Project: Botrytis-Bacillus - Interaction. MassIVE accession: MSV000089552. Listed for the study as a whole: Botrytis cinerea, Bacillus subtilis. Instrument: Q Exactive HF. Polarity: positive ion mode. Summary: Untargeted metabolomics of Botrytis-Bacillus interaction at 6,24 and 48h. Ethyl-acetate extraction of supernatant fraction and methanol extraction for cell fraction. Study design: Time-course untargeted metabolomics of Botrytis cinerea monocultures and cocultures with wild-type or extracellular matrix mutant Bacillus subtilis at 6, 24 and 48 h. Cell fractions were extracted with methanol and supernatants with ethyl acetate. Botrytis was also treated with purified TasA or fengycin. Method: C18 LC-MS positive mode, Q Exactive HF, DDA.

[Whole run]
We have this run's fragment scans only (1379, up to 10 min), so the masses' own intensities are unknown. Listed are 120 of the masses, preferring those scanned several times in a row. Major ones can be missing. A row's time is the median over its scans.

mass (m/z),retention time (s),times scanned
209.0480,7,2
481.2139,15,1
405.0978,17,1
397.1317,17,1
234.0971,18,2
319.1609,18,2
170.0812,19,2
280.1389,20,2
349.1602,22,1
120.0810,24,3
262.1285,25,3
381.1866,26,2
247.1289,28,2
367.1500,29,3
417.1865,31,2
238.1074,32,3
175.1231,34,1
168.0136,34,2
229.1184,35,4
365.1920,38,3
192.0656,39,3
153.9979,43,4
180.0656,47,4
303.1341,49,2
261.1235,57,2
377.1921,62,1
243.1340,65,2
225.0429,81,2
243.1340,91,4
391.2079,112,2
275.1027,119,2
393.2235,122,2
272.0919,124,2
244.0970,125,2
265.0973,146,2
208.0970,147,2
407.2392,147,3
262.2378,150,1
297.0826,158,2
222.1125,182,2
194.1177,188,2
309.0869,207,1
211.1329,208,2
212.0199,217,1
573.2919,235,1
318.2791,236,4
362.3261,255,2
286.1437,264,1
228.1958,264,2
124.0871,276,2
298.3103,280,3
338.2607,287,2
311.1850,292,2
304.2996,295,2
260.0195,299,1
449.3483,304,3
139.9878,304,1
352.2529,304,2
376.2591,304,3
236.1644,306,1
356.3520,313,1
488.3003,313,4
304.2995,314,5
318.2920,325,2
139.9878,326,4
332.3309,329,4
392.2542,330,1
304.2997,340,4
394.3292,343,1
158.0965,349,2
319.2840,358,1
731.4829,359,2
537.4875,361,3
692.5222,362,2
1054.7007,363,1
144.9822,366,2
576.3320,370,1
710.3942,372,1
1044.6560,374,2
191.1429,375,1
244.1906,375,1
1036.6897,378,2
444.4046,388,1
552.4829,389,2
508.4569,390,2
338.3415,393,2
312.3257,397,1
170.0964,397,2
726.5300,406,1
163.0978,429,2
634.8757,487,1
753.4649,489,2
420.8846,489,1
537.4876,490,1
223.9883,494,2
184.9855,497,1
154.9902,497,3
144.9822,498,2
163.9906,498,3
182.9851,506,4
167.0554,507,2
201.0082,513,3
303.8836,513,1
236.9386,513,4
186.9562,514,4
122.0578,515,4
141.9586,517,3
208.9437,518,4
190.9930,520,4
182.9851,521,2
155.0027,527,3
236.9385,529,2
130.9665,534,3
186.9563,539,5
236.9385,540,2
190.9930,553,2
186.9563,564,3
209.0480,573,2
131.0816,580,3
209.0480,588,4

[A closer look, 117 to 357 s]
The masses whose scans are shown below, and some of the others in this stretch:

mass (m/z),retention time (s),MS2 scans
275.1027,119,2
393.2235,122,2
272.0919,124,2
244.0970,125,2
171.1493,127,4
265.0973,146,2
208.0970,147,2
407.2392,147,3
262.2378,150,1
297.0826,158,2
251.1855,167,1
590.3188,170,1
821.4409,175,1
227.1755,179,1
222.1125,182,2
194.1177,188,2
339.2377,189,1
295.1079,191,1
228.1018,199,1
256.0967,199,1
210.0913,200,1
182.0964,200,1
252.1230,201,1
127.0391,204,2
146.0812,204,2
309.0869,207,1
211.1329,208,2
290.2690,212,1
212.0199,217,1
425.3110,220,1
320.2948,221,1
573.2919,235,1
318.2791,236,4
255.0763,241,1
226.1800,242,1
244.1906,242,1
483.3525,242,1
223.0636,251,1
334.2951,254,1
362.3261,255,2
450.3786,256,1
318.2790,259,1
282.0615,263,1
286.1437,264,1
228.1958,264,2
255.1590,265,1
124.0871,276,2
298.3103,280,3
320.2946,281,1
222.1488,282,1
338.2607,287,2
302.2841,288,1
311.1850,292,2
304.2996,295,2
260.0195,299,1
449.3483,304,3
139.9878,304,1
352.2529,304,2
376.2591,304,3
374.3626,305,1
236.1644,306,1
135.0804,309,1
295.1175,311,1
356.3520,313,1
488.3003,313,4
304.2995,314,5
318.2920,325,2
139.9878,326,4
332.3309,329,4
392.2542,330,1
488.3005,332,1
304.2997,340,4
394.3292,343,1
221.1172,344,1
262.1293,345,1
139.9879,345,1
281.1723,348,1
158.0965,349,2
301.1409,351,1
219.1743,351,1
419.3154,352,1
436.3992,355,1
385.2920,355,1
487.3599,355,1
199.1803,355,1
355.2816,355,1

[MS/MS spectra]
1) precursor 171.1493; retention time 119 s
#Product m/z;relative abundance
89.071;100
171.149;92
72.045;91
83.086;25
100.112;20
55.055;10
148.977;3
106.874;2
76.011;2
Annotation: Likely formula C9H18N2O ([M+H]+, ion C9H19N2O+). (p = 0.90).
Peak assignments: 55.055: C4H7+ | 72.045: C3H6NO+ loss of C6H13N | 83.086: C6H11+ loss of C3H8N2O | 89.071: C3H9N2O+ loss of C6H10 | 100.112: C6H14N+ loss of C3H5NO | 171.149: precursor
Possible structures for C9H18N2O [M+H]+ (probability): 3-Cyclohexyl-1,1-dimethylurea, CN(C)C(=O)NC1CCCCC1 (0.28) | not listed (0.72)

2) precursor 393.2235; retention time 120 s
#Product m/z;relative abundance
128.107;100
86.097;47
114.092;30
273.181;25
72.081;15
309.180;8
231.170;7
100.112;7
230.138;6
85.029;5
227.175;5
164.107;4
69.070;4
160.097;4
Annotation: Likely formula C17H32N2O8 ([M+H]+, ion C17H33N2O8+). (p = 0.88).
Peak assignments: 72.081: C4H10N+ | 85.029: C4H5O2+ | 86.097: C5H12N+ | 100.112: C6H14N+ | 114.092: C6H12NO+ | 128.107: C7H14NO+ | 164.107: C10H14NO+ | 230.138: C11H20NO4+ | 273.181: C13H25N2O4+

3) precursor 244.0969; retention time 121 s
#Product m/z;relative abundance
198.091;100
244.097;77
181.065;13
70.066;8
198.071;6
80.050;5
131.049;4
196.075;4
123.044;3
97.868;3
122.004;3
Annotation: Likely formula C14H13NO3 ([M+H]+, ion C14H14NO3+). (p = 0.85).
Peak assignments: 70.066: C4H8N+ | 80.050: C5H6N+ | 131.049: C9H7O+ | 181.065: C13H9O+ loss of CH5NO2 | 198.091: C13H12NO+ loss of CH2O2 | 244.097: precursor

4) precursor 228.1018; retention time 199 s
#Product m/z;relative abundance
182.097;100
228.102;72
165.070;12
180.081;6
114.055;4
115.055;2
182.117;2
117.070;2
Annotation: Composition C14H14NO2+; not identified further. (p = 1.00).
Peak assignments: 114.055: C5H8NO2+ | 165.070: C13H9+ loss of CH5NO2 | 180.081: C13H10N+ loss of CH4O2 | 182.097: C13H12N+ loss of CH2O2 | 228.102: precursor

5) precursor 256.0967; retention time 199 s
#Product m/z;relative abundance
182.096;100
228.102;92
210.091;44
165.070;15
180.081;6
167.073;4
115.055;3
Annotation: Likely formula C15H13NO3 ([M+H]+, ion C15H14NO3+). (p = 0.80).
Peak assignments: 165.070: C13H9+ loss of C2H5NO3 | 180.081: C13H10N+ loss of C2H4O3 | 182.096: C13H12N+ loss of C2H2O3 | 210.091: C14H12NO+ loss of CH2O2 | 228.102: C14H14NO2+ loss of CO
Possible structures for C15H13NO3 [M+H]+ (probability): O=Cc1ccc2n1C(Cc1ccccc1)C(=O)OC2 (0.31) | not listed (0.69)

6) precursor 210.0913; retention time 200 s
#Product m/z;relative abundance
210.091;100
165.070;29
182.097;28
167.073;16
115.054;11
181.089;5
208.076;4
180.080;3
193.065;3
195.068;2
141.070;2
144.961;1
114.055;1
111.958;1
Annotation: Composition C14H12NO+; not identified further. (p = 1.00).
Peak assignments: 115.054: C9H7+ loss of C5H5NO | 141.070: C11H9+ loss of C3H3NO | 165.070: C13H9+ loss of CH3NO | 167.073: C12H9N+• | 180.080: C13H10N+ loss of CH2O | 181.089: C13H11N+• | 182.097: C13H12N+ loss of CO | 193.065: C14H9O+ loss of NH3 | 210.091: precursor

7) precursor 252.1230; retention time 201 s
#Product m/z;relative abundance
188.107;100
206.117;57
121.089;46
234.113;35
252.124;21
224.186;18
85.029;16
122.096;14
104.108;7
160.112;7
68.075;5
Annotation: Likely formula C13H17NO4 ([M+H]+, ion C13H18NO4+). (p = 0.99).
Peak assignments: 85.029: C4H5O2+ | 104.108: C5H14NO+ | 121.089: C8H11N+• | 122.096: C8H12N+ | 160.112: C11H14N+ loss of C2H4O4 | 188.107: C12H14NO+ loss of CH2O2 + H2O | 206.117: C12H16NO2+ loss of CH2O2 | 234.113: C13H16NO3+ loss of H2O | 252.124: precursor
Possible structures for C13H17NO4 [M+H]+ (probability): Cc1cccc(C)c1NC(CCC(=O)O)C(=O)O (in silico) (0.14) | Cc1cc(C)cc(NC(CCC(=O)O)C(=O)O)c1 (in silico) (0.04) | not listed (0.82)

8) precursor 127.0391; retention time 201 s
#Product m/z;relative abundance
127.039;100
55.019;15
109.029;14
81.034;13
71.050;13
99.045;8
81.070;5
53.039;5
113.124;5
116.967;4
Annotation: Composition C6H7O3+; not identified further. (p = 1.00).
Peak assignments: 53.039: C4H5+ loss of C2H2O3 | 55.019: C3H3O+ loss of C3H4O2 | 71.050: C4H7O+ loss of C2O2 | 81.034: C5H5O+ loss of CH2O2 | 99.045: C5H7O2+ loss of CO | 109.029: C6H5O2+ loss of H2O | 127.039: precursor

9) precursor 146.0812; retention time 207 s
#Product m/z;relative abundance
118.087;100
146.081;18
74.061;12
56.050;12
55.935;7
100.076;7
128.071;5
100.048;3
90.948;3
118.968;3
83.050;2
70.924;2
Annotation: Likely formula C6H11NO3 ([M+H]+, ion C6H12NO3+). (p = 0.92).
Peak assignments: 56.050: C3H6N+ loss of C3H6O3 | 74.061: C3H8NO+ loss of C3H4O2 | 100.076: C5H10NO+ loss of CH2O2 | 118.087: C5H12NO2+ loss of CO | 128.071: C6H10NO2+ loss of H2O | 146.081: precursor
Possible structures (probability): 4-(2-hydroxyethyl)morpholin-2-one, O=C1CN(CCO)CCO1 as [M+H]+ (0.20) | Bicine, O=C(O)CN(CCO)CCO as [M+H-H2O]+ (0.19) | 3-(2-hydroxyethylamino)oxolan-2-one, O=C1OCCC1NCCO as [M+H]+ (0.04) | not listed (0.57)

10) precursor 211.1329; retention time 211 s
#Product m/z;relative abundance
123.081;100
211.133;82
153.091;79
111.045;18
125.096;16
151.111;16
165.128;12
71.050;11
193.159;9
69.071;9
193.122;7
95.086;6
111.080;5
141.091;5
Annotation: Composition C12H19O3+; not identified further. (p = 1.00).
Peak assignments: 69.071: C5H9+ | 71.050: C4H7O+ | 95.086: C7H11+ | 111.045: C6H7O2+ | 111.080: C7H11O+ | 123.081: C8H11O+ loss of C4H8O2 | 125.096: C8H13O+ loss of C4H6O2 | 141.091: C8H13O2+ loss of C4H6O | 151.111: C10H15O+ loss of C2H4O2 | 153.091: C9H13O2+ loss of C3H6O | 165.128: C11H17O+ loss of CH2O2 | 193.122: C12H17O2+ loss of H2O | 211.133: precursor

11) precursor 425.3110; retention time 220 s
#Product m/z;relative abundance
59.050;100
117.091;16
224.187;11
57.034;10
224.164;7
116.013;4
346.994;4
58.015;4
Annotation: Best structure, with high confidence: PPG (7), CC(O)COC(C)COC(C)COC(C)COC(C)COC(C)COC(C)CO (C21H44O8, [M+H]+). (p = 0.95). Likely class: Organooxygen compounds.
Peak assignments: 57.034: C3H5O+ | 59.050: C3H7O+ | 117.091: C6H13O2+
Possible structures for C21H44O8 [M+H]+ (probability): PPG (7), CC(O)COC(C)COC(C)COC(C)COC(C)COC(C)COC(C)CO (0.95) | not listed (0.05)

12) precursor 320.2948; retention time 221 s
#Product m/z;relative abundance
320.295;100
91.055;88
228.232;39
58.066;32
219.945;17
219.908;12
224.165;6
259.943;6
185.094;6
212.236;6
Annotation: Likely formula C21H38NO ([M]+, ion C21H38NO+). (p = 0.92).
Peak assignments: 58.066: C3H8N+ | 91.055: C7H7+ | 228.232: C14H30NO+ loss of C7H8 | 320.295: precursor
Possible structures for C21H38NO [M]+ (probability): benzyl-(12-hydroxydodecyl)-dimethylazanium, C[N+](C)(CCCCCCCCCCCCO)Cc1ccccc1 (0.48) | benzyl-(2-hydroxydodecyl)-dimethylazanium, CCCCCCCCCCC(O)C[N+](C)(C)Cc1ccccc1 (0.12) | benzyl-(11-hydroxydodecyl)-dimethylazanium, CC(O)CCCCCCCCCC[N+](C)(C)Cc1ccccc1 (0.10) | not listed (0.30)

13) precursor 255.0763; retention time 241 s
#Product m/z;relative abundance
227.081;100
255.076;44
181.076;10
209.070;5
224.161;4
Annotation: Likely formula C14H10N2O3 ([M+H]+, ion C14H11N2O3+). (p = 1.00).
Peak assignments: 181.076: C12H9N2+ loss of C2H2O3 | 209.070: C13H9N2O+ loss of CH2O2 | 227.081: C13H11N2O2+ loss of CO | 255.076: precursor
Possible structures for C14H10N2O3 [M+H]+ (probability): 9H-Pyrido(3,4-b)indole-3-carboxylic acid, 1-acetyl-, CC(=O)c1nc(C(=O)O)cc2c1[nH]c1ccccc12 (0.15) | O=C(O)c1cc2c([nH]c3ccccc32)c(C=CO)n1 (in silico) (0.05) | 5-methyl-4-oxo-1H-1,10-phenanthroline-2-carboxylic acid, Cc1cc2cccnc2c2[nH]c(C(=O)O)cc(=O)c12 (0.03) | not listed (0.77)

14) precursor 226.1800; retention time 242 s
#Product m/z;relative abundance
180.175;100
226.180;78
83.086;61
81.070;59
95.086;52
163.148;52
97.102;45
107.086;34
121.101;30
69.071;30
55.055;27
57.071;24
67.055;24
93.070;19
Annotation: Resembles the [M+H-H2O]+ spectrum of FA 13:1;O2 (m/z 227.1642); the precursor differs by +HN -O. That gives C13H24NO2+. Likely change: O replaced by NH (such as acid to amide). The scaffold is a hypothesis.
Peak assignments: 55.055: C4H7+ | 57.071: C4H9+ | 67.055: C5H7+ | 69.071: C5H9+ | 81.070: C6H9+ | 83.086: C6H11+ | 93.070: C7H9+ | 95.086: C7H11+ | 97.102: C7H13+ | 107.086: C8H11+ | 121.101: C9H13+ | 163.148: C12H19+ loss of CH5NO2 | 180.175: C12H22N+ loss of CH2O2 | 226.180: precursor

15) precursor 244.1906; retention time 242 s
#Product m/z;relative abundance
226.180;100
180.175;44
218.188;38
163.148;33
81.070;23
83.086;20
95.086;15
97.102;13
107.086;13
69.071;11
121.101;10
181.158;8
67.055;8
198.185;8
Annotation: Likely formula C13H25NO3 ([M+H]+, ion C13H26NO3+). (p = 0.96). Likely class: Fatty Acyls.
Peak assignments: 67.055: C5H7+ | 69.071: C5H9+ | 81.070: C6H9+ | 83.086: C6H11+ | 95.086: C7H11+ | 97.102: C7H13+ | 107.086: C8H11+ | 121.101: C9H13+ | 163.148: C12H19+ | 180.175: C12H22N+ loss of CH2O2 + H2O | 198.185: C12H24NO+ loss of CH2O2 | 226.180: C13H24NO2+ loss of H2O
Possible structures for C13H25NO3 [M+H]+ (probability): 13-amino-13-oxotridecanoic acid, NC(=O)CCCCCCCCCCCC(=O)O (in silico) (0.21) | not listed (0.79)

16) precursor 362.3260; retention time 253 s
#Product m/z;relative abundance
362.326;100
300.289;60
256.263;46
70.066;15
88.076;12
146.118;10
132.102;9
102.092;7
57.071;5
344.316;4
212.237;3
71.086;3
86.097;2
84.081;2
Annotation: Composition C20H44NO4+; not identified further. (p = 1.00). Likely class: Organonitrogen compounds.
Peak assignments: 57.071: C4H9+ | 70.066: C4H8N+ | 71.086: C5H11+ | 88.076: C4H10NO+ | 102.092: C5H12NO+ | 132.102: C6H14NO2+ | 146.118: C7H16NO2+ | 212.237: C14H30N+ | 256.263: C16H34NO+ | 300.289: C18H38NO2+ loss of C2H6O2 | 344.316: C20H42NO3+ loss of H2O | 362.326: precursor

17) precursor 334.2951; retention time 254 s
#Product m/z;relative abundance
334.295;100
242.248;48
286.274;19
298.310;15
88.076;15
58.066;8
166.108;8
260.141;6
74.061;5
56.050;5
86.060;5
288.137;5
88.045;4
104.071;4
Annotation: Composition C18H40NO4+; not identified further. (p = 0.98).
Peak assignments: 56.050: C3H6N+ | 58.066: C3H8N+ | 74.061: C3H8NO+ | 86.060: C4H8NO+ | 88.076: C4H10NO+ | 104.071: C4H10NO2+ | 166.108: C6H16NO4+ | 242.248: C15H32NO+ loss of C3H8O3 | 334.295: precursor
Possible structures for C18H40NO4 [M]+ (probability): CCCCCCCCCCCC[N+](CO)(CCO)CC(O)CO (in silico) (0.12) | CCCCCCCCCCCC[N+](CCO)(CCO)CC(O)O (in silico) (0.04) | not listed (0.84)

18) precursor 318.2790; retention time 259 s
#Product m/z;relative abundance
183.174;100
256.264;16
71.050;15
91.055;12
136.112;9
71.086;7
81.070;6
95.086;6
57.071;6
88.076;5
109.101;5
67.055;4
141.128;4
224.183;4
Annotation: Composition C21H36NO+; not identified further. (p = 0.99).
Peak assignments: 57.071: C4H9+ | 67.055: C5H7+ | 71.050: C4H7O+ | 71.086: C5H11+ | 81.070: C6H9+ | 88.076: C4H10NO+ | 91.055: C7H7+ | 95.086: C7H11+ | 109.101: C8H13+ | 136.112: C9H14N+ | 141.128: C9H17O+ | 183.174: C12H23O+

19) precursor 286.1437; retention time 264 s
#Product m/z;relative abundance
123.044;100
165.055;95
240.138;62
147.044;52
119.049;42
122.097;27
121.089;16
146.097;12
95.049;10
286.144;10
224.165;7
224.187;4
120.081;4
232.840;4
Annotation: Likely formula C17H19NO3 ([M+H]+, ion C17H20NO3+). (p = 1.00).
Peak assignments: 95.049: C6H7O+ | 119.049: C8H7O+ | 121.089: C8H11N+• | 122.097: C8H12N+ | 123.044: C7H7O2+ | 146.097: C10H12N+ | 147.044: C9H7O2+ | 165.055: C9H9O3+ | 240.138: C16H18NO+ loss of CH2O2 | 286.144: precursor

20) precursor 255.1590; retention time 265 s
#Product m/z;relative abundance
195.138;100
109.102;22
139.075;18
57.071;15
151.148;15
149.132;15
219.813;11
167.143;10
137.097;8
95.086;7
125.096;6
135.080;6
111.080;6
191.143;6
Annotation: Likely formula C14H22O4 ([M+H]+, ion C14H23O4+). (p = 0.91).
Peak assignments: 57.071: C4H9+ | 95.086: C7H11+ | 109.102: C8H13+ | 111.080: C7H11O+ | 125.096: C8H13O+ | 135.080: C9H11O+ | 137.097: C9H13O+ | 139.075: C8H11O2+ | 149.132: C11H17+ | 151.148: C11H19+ | 167.143: C11H19O+ loss of C3H4O3 | 191.143: C13H19O+ loss of CH2O2 + H2O | 195.138: C12H19O2+ loss of C2H4O2

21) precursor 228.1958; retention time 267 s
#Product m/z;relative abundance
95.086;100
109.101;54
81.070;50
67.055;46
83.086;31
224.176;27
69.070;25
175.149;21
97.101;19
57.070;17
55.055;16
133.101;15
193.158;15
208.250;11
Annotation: Composition C13H26NO2+; not identified further. (p = 1.00).
Peak assignments: 55.055: C4H7+ | 57.070: C4H9+ | 67.055: C5H7+ | 69.070: C5H9+ | 81.070: C6H9+ | 83.086: C6H11+ | 95.086: C7H11+ | 97.101: C7H13+ | 109.101: C8H13+ | 133.101: C10H13+ | 175.149: C13H19+ loss of 2 H2O + NH3 | 193.158: C13H21O+ loss of H2O + NH3

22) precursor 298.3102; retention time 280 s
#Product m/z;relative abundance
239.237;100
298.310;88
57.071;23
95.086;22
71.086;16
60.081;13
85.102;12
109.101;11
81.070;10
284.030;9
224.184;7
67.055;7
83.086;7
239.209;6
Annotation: Likely formula C19H40NO ([M]+, ion C19H40NO+). (p = 0.74).
Peak assignments: 57.071: C4H9+ | 60.081: C3H10N+ | 67.055: C5H7+ | 71.086: C5H11+ | 81.070: C6H9+ | 83.086: C6H11+ | 85.102: C6H13+ | 95.086: C7H11+ | 109.101: C8H13+ | 239.237: C16H31O+ loss of C3H9N | 298.310: precursor
Possible structures for C19H40NO [M]+ (probability): CCCCCCCCCCCCC(=O)CCC[N+](C)(C)C (in silico) (0.15) | trimethyl(5-oxohexadecyl)azanium, CCCCCCCCCCCC(=O)CCCC[N+](C)(C)C (0.05) | not listed (0.80)

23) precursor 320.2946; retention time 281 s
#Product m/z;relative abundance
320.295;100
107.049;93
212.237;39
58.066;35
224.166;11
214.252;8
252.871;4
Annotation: Likely formula C21H38NO ([M]+, ion C21H38NO+). (p = 0.84).
Peak assignments: 58.066: C3H8N+ | 107.049: C7H7O+ | 212.237: C14H30N+ | 320.295: precursor
Possible structures for C21H38NO [M]+ (probability): dodecyl-[(3-hydroxyphenyl)methyl]-dimethylazanium, CCCCCCCCCCCC[N+](C)(C)Cc1cccc(O)c1 (0.28) | CCCCCCCCCCCC[N+](C)(C)C(O)c1ccccc1 (in silico) (0.12) | not listed (0.60)

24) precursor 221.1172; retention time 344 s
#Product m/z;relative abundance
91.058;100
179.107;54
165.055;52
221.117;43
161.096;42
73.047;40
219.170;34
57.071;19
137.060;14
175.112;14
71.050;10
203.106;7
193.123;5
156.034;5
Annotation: Likely formula C13H16O3 ([M+H]+, ion C13H17O3+). (p = 0.81).
Peak assignments: 57.071: C4H9+ | 71.050: C4H7O+ | 137.060: C8H9O2+ loss of C5H8O | 161.096: C11H13O+ loss of C2H4O2 | 165.055: C9H9O3+ loss of C4H8 | 175.112: C12H15O+ loss of CH2O2 | 179.107: C11H15O2+ loss of C2H2O | 193.123: C12H17O2+ loss of CO | 203.106: C13H15O2+ loss of H2O | 221.117: precursor

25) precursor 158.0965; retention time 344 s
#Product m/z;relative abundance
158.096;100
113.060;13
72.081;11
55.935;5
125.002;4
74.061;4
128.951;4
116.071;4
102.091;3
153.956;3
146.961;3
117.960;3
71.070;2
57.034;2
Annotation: No confident match or formula.

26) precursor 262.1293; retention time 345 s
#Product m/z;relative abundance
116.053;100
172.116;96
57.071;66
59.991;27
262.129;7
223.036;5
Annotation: Likely formula C12H23NOS2 ([M+H]+, ion C12H24NOS2+). (p = 0.85).
Peak assignments: 57.071: C4H9+ | 59.991: CH2NS+ | 116.053: C5H10NS+ | 172.116: C9H18NS+ loss of C3H6OS | 262.129: precursor
Possible structures for C12H23NOS2 [M+H]+ (probability): CCCCN(CCCC)C(=S)SCC(C)=O (in silico) (0.15) | CCCCN(CCCC)C(=S)SCC1CO1 (in silico) (0.03) | not listed (0.82)

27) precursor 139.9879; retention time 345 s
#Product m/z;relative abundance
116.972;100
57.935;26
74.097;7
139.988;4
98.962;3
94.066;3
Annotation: Reads as inorganic or metal-containing ion. (p = 0.80)

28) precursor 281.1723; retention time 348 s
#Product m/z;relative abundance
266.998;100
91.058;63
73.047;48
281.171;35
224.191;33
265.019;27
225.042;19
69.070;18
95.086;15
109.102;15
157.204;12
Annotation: Reads as siloxane background ion. (p = 0.95)

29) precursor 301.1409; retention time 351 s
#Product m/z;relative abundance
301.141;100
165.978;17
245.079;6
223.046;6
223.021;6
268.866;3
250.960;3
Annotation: Ion formula probably C16H22NaO4+.

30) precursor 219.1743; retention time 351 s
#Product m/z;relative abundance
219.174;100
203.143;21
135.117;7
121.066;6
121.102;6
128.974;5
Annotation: Likely formula C15H22O ([M+H]+, ion C15H23O+). (p = 0.77).
Peak assignments: 121.066: C8H9O+ loss of C7H14 | 121.102: C9H13+ loss of C6H10O | 135.117: C10H15+ loss of C5H8O | 203.143: C14H19O+ loss of CH4 | 219.174: precursor
Possible structures for C15H22O [M+H]+ (probability): Turmerone, CC(C)=CC(=O)CC(C)C1=CCC(C)=CC1 (0.26) | CC(C)=CC(=O)C=C(C)C1C=CC(C)CC1 (0.03) | not listed (0.71)

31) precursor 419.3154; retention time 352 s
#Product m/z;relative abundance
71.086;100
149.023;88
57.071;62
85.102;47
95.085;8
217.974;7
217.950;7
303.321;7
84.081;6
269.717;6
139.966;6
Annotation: Likely formula C26H42O4 ([M+H]+, ion C26H43O4+). (p = 0.96). Likely class: Benzene and substituted derivatives.
Peak assignments: 57.071: C4H9+ | 71.086: C5H11+ | 85.102: C6H13+ | 95.085: C7H11+ | 149.023: C8H5O3+

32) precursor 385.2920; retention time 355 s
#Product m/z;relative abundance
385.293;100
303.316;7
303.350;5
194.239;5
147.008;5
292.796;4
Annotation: Composition C20H42NaO5+; not identified further. This ion alone may not settle the call.

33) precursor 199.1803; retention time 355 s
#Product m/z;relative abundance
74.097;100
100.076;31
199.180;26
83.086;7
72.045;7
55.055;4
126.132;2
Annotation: Likely formula C11H22N2O ([M+H]+, ion C11H23N2O+). (p = 0.96).
Peak assignments: 72.045: C3H6NO+ | 74.097: C4H12N+ | 83.086: C6H11+ | 100.076: C5H10NO+ loss of C6H13N | 199.180: precursor
Possible structures for C11H22N2O [M+H]+ (probability): 3-cyclohexyl-1,1-diethylurea, CCN(CC)C(=O)NC1CCCCC1 (0.20) | not listed (0.80)

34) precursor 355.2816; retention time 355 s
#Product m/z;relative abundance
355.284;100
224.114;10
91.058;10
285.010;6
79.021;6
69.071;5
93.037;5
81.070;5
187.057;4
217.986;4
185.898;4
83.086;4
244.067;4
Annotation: Composition C19H40NaO4+; not identified further. This ion alone may not settle the call.

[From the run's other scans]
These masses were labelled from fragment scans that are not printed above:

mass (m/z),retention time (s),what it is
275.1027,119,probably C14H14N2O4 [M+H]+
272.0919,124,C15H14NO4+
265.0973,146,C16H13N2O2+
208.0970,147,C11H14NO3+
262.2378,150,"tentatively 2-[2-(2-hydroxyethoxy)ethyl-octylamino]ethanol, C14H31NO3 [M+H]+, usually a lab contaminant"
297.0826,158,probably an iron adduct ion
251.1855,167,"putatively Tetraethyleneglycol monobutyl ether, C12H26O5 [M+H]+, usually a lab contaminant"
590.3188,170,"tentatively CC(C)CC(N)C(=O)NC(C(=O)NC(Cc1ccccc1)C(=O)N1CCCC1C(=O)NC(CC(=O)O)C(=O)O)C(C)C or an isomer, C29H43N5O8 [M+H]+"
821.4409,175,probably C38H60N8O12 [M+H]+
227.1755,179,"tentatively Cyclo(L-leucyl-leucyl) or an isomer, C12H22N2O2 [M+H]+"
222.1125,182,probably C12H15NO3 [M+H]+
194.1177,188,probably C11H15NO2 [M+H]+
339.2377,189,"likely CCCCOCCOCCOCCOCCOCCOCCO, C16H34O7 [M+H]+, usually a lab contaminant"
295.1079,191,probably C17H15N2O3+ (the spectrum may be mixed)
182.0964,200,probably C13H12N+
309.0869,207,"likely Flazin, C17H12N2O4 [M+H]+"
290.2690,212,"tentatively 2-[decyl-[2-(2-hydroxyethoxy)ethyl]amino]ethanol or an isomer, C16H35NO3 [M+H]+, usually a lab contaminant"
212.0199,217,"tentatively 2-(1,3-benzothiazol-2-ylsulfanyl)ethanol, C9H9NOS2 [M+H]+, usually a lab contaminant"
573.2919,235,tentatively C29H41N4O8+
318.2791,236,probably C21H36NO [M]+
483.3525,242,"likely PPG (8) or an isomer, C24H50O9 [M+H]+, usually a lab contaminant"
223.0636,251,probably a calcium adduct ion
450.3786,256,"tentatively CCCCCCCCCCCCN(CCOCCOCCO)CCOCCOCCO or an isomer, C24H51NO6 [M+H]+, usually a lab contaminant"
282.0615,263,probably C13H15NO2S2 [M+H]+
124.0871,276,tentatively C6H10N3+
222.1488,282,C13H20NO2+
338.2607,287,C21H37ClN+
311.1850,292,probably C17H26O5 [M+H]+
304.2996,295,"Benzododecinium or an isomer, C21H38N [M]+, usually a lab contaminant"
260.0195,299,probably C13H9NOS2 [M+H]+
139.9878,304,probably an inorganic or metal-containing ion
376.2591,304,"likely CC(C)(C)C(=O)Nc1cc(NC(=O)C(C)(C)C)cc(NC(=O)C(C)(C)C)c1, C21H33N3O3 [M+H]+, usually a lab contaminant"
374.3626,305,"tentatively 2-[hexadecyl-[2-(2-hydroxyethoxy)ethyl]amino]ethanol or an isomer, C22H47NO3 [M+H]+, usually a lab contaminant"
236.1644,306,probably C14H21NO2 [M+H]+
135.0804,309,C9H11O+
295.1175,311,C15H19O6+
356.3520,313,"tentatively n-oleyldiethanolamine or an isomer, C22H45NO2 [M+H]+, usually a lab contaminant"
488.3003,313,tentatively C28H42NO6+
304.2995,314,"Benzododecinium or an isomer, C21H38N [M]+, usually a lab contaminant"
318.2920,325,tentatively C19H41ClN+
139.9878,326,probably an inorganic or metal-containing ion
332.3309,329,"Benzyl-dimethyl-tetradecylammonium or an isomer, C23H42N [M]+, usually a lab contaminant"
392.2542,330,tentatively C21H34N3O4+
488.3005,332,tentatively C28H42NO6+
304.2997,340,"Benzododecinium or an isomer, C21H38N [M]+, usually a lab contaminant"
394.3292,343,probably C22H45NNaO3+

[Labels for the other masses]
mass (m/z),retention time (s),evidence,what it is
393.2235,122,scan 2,probably C17H32N2O8 [M+H]+
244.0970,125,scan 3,probably C14H13NO3 [M+H]+
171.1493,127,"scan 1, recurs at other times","probably C9H18N2O [M+H]+ (perhaps background, or a peak's tail)"
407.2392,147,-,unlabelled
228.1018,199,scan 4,C14H14NO2+
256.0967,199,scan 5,probably C15H13NO3 [M+H]+
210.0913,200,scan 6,C14H12NO+
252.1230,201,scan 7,probably C13H17NO4 [M+H]+
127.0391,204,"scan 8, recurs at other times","C6H7O3+ (perhaps background, or a peak's tail)"
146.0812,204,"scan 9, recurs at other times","probably C6H11NO3 [M+H]+ (perhaps background, or a peak's tail)"
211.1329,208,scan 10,C12H19O3+
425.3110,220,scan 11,"PPG (7), C21H44O8 [M+H]+, usually a lab contaminant"
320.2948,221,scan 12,probably C21H38NO [M]+
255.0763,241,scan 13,probably C14H10N2O3 [M+H]+
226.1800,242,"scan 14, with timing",probably [M+H-H2O]+ of the molecule that gives 244.1906 (C13H25NO3)
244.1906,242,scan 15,probably C13H25NO3 [M+H]+
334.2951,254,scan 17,C18H40NO4+
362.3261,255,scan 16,C20H44NO4+
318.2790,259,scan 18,C21H36NO+
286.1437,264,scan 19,probably C17H19NO3 [M+H]+
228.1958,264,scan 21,C13H26NO2+
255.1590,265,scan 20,probably C14H22O4 [M+H]+
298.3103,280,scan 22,probably C19H40NO [M]+
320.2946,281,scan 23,probably C21H38NO [M]+
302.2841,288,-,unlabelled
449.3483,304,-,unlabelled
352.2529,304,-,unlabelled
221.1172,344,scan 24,probably C13H16O3 [M+H]+
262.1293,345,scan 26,probably C12H23NOS2 [M+H]+
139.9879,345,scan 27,probably an inorganic or metal-containing ion
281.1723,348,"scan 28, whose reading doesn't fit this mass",unlabelled
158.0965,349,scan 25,unlabelled
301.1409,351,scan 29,tentatively C16H22NaO4+
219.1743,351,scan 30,probably C15H22O [M+H]+
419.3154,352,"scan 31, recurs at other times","probably C26H42O4 [M+H]+ (perhaps background, or a peak's tail)"
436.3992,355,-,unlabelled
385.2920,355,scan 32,probably C20H42NaO5+
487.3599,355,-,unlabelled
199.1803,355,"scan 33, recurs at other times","probably C11H22N2O [M+H]+ (perhaps background, or a peak's tail)"
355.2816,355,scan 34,probably C19H40NaO4+

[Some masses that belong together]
- At 242 s, 2 masses probably come from one molecule, C13H25NO3: 244.1906 [M+H]+ and 226.1800 [M+H-H2O]+.